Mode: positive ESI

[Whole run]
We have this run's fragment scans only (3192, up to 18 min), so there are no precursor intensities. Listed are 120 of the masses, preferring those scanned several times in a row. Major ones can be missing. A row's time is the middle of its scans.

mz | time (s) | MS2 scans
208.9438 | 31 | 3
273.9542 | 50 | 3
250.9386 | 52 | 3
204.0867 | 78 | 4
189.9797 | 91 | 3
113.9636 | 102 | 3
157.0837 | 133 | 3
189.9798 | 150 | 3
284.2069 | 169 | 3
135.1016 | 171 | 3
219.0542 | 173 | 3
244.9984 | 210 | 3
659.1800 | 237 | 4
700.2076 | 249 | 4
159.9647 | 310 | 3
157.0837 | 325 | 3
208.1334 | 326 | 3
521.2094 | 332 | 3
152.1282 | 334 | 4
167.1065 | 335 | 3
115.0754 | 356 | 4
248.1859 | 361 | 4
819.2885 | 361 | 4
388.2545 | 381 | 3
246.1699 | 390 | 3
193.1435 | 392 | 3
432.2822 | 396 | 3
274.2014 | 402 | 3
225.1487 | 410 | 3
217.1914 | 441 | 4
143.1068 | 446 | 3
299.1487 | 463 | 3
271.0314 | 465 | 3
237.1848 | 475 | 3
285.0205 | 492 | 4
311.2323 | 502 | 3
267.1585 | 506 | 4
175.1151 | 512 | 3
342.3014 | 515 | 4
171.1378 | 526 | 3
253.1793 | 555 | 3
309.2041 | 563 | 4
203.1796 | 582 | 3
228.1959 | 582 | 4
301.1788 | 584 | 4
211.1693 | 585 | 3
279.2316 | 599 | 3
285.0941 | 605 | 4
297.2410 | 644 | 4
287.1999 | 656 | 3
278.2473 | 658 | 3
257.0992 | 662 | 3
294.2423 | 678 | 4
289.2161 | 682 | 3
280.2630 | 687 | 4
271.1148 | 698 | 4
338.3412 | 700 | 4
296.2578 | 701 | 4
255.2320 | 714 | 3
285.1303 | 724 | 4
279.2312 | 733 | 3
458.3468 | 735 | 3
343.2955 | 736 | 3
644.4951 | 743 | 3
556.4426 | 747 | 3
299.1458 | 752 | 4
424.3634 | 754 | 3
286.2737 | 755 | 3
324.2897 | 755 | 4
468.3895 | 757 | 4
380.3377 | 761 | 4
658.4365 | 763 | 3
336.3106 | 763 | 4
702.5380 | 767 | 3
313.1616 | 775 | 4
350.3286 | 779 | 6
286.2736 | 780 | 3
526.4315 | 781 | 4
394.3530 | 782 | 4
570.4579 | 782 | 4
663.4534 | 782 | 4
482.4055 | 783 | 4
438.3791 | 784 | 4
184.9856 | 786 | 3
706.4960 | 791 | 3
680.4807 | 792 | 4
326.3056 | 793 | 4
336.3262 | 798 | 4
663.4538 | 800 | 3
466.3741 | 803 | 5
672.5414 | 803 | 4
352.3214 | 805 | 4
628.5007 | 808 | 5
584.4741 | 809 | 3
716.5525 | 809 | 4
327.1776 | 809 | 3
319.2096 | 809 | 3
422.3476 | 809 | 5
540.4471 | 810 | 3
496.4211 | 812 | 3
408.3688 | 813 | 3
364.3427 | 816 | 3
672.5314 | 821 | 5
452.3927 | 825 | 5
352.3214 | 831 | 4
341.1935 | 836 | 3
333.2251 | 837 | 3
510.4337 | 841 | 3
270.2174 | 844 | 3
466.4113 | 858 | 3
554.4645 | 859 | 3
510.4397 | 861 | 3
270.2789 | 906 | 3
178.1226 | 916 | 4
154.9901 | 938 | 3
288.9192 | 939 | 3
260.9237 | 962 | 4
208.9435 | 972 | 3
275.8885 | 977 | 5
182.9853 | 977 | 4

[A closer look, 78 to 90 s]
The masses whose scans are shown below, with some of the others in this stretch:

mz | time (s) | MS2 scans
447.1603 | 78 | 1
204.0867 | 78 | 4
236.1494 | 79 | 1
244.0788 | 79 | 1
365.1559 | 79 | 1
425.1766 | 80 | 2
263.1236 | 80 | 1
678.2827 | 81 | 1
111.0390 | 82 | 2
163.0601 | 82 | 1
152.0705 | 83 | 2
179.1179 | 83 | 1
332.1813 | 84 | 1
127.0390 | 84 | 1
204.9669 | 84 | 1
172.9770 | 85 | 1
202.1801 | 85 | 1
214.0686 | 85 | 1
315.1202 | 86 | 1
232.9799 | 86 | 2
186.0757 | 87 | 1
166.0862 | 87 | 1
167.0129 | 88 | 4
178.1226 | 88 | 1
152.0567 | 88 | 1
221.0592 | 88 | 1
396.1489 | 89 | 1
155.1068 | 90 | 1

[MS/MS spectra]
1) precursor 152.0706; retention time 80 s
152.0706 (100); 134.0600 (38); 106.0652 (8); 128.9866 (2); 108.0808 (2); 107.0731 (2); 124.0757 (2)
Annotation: The ion is C8H10NO2+.

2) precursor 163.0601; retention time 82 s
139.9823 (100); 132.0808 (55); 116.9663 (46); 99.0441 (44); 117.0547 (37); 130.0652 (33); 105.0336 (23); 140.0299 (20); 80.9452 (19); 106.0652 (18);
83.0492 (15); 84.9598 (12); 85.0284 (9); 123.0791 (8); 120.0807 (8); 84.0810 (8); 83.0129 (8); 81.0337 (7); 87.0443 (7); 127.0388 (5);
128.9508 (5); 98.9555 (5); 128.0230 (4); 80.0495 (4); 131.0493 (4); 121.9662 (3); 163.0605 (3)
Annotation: Losses from the precursor: CH2O2 to 117.0547, CH2O2 + H2O to 99.0441. The ion is C6H11O5+. Much of the strong signal is not assigned to this ion.

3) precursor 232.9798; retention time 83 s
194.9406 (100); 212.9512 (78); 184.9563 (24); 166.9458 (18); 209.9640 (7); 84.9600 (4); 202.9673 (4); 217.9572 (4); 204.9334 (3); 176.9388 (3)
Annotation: Likely inorganic or metal-containing ion.

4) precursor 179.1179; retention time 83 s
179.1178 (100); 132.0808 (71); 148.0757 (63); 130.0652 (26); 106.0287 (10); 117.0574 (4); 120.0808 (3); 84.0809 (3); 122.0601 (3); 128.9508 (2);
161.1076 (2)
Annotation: The ion is C10H15N2O+. Likely class: Pyridines and derivatives.

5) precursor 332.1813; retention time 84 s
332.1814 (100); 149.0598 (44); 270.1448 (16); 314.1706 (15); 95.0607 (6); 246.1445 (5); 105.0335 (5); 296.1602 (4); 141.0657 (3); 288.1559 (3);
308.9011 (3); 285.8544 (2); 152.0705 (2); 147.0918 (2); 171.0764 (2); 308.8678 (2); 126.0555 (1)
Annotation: Losses from the precursor: H2O to 314.1706. Ion formula probably C14H26N3O6+.

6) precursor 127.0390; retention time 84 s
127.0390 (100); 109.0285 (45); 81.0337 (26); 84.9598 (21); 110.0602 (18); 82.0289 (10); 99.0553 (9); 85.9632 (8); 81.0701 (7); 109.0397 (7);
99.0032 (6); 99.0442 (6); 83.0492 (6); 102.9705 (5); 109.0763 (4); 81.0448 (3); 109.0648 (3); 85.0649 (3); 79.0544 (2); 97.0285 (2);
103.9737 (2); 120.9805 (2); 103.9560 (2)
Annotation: Losses from the precursor: H2O to 109.0285, CO to 99.0442, CO2 to 83.0492, CH2O2 to 81.0337. The ion is C6H7O3+.

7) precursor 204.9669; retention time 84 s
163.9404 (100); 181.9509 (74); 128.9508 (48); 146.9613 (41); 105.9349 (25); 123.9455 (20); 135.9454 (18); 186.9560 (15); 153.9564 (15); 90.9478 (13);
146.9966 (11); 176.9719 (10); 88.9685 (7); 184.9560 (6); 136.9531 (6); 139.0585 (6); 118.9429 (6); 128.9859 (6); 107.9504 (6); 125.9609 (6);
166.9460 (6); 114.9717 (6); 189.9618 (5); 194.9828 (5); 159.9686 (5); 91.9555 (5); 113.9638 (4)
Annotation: Likely inorganic or metal-containing ion.

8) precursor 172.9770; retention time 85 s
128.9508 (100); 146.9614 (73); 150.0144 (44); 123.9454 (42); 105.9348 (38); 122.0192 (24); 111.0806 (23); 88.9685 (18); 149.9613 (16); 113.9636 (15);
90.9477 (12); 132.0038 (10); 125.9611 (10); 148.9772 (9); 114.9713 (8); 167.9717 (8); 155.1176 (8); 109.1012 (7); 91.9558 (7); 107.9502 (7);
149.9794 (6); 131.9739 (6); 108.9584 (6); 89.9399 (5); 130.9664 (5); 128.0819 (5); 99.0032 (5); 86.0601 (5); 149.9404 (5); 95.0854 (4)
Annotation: Likely inorganic or metal-containing ion.

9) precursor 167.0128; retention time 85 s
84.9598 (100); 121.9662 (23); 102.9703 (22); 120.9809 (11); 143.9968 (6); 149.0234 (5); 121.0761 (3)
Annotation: Likely inorganic or metal-containing ion.

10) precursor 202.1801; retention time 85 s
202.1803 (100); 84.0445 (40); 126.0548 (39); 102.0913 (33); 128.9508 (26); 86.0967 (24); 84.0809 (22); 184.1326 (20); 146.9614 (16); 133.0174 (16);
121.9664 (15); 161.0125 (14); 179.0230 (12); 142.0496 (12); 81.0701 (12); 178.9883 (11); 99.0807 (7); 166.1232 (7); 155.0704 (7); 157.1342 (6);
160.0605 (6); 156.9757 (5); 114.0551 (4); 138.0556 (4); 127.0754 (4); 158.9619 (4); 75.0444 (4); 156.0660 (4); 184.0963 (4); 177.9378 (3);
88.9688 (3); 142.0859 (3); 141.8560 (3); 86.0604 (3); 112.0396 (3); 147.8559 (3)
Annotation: Ion C11H24NO2+, likely [M+H]+ of C11H23NO2; structure open.

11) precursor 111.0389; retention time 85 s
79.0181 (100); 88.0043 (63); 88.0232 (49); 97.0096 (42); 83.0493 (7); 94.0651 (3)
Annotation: Not annotated.

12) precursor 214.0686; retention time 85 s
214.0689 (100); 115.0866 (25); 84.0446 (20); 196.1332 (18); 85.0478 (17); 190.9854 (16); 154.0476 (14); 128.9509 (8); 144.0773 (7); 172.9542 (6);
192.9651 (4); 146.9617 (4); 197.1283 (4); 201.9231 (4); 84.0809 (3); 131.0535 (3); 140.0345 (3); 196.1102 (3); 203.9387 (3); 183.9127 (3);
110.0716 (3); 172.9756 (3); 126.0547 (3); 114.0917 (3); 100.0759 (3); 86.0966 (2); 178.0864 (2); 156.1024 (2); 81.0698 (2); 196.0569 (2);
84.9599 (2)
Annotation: Losses from the precursor: C2H4O2 to 154.0476. Fragments with one fitting formula: 140.0345 C6H6NO3+, 114.0917 C6H12NO+, 100.0759 C5H10NO+, 84.0809 C5H10N+, 84.0446 C4H6NO+.

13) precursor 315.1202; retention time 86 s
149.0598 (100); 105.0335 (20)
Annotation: Likely Diethylene glycol dibenzoate, O=C(OCCOCCOC(=O)c1ccccc1)c1ccccc1 (C18H18O5, [M+H]+). Likely class: Benzene and substituted derivatives.
Candidates for C18H18O5 [M+H]+, with the chance of each:
Diethylene glycol dibenzoate, O=C(OCCOCCOC(=O)c1ccccc1)c1ccccc1 0.85
something else 0.15

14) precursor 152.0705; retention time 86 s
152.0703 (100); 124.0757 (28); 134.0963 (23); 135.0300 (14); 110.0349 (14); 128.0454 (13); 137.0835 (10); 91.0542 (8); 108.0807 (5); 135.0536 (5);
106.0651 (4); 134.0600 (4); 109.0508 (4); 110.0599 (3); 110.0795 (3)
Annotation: Losses from the precursor: H2O to 134.0600, CO to 124.0757, CO2 to 108.0807, CH2O2 to 106.0651. Ion C8H10NO2+, likely [M+H]+ of C8H9NO2; structure open.

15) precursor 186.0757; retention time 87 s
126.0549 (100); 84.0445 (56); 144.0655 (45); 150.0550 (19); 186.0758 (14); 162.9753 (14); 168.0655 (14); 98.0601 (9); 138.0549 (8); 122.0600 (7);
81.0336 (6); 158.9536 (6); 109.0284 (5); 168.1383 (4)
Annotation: The ion is C8H12NO4+.

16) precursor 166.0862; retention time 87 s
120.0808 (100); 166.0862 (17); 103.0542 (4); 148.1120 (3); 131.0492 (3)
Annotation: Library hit: Phenylalanine; C9H11NO2; [M+H]+; NC(Cc1ccccc1)C(=O)O. Compound class: Organic acids and derivatives > Carboxylic acids and derivatives.

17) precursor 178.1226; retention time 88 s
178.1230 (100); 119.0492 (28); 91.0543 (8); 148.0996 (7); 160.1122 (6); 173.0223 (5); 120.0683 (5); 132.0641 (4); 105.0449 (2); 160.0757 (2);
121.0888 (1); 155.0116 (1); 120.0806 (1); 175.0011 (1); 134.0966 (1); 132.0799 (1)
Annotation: Ion C11H16NO+, likely [M+H]+ of C11H15NO; structure open.

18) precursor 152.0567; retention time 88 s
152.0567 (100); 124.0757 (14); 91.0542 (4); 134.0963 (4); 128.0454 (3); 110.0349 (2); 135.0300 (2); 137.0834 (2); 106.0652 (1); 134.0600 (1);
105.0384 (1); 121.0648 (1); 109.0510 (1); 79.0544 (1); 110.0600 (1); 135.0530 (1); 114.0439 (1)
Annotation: Losses from the precursor: NH3 to 135.0300. The ion is C5H6N5O+.

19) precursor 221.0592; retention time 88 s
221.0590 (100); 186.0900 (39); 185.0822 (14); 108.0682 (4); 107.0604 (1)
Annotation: Ion C10H10ClN4+, likely [M+H]+ of C10H9ClN4; structure open.
Candidates for C10H9ClN4 [M+H]+, with the chance of each:
4-N-(6-chloropyridazin-3-yl)benzene-1,4-diamine, Nc1ccc(Nc2ccc(Cl)nn2)cc1 0.15
4-N-(5-chloropyrimidin-2-yl)benzene-1,4-diamine, Nc1ccc(Nc2ncc(Cl)cn2)cc1 0.04
Nc1ccc(Nc2nccc(Cl)n2)cc1 (in silico) 0.03
something else 0.78

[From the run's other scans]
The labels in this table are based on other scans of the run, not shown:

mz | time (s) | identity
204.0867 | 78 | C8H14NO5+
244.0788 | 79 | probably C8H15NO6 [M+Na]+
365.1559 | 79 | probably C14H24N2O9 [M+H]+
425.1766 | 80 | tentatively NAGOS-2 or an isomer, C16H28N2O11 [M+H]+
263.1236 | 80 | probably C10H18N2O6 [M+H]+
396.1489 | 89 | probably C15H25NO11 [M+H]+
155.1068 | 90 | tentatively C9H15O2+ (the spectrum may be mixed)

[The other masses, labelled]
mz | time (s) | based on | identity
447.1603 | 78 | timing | probably [M+Na]+ of the molecule that gives 425.1766 (tentatively NAGOS-2 or an isomer)
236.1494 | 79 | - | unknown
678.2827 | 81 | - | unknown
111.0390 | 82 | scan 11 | unknown
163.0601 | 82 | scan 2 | probably C6H11O5+ (the spectrum may be mixed)
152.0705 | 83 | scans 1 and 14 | probably C8H9NO2 [M+H]+
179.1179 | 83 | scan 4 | C10H15N2O+
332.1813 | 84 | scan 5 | tentatively C14H26N3O6+
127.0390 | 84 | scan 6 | probably C6H7O3+
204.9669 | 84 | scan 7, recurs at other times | probably an inorganic or metal-containing ion (perhaps background, or a peak's tail)
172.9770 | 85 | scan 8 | probably an inorganic or metal-containing ion
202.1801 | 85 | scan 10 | probably C11H23NO2 [M+H]+
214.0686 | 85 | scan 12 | unknown
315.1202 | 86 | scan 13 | likely Diethylene glycol dibenzoate, C18H18O5 [M+H]+, usually a lab contaminant
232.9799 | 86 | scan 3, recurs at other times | probably an inorganic or metal-containing ion (perhaps background, or a peak's tail)
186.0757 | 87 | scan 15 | C8H12NO4+
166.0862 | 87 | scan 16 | putatively Phenylalanine, C9H11NO2 [M+H]+
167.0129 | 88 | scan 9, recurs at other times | probably an inorganic or metal-containing ion (perhaps background, or a peak's tail)
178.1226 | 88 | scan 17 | probably C11H15NO [M+H]+
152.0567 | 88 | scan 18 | probably C5H6N5O+
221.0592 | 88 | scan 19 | probably C10H9ClN4 [M+H]+

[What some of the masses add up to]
- At 80 s, 2 masses probably come from one molecule, tentatively NAGOS-2 or an isomer (C16H28N2O11): 425.1766 [M+H]+ and 447.1603 [M+Na]+.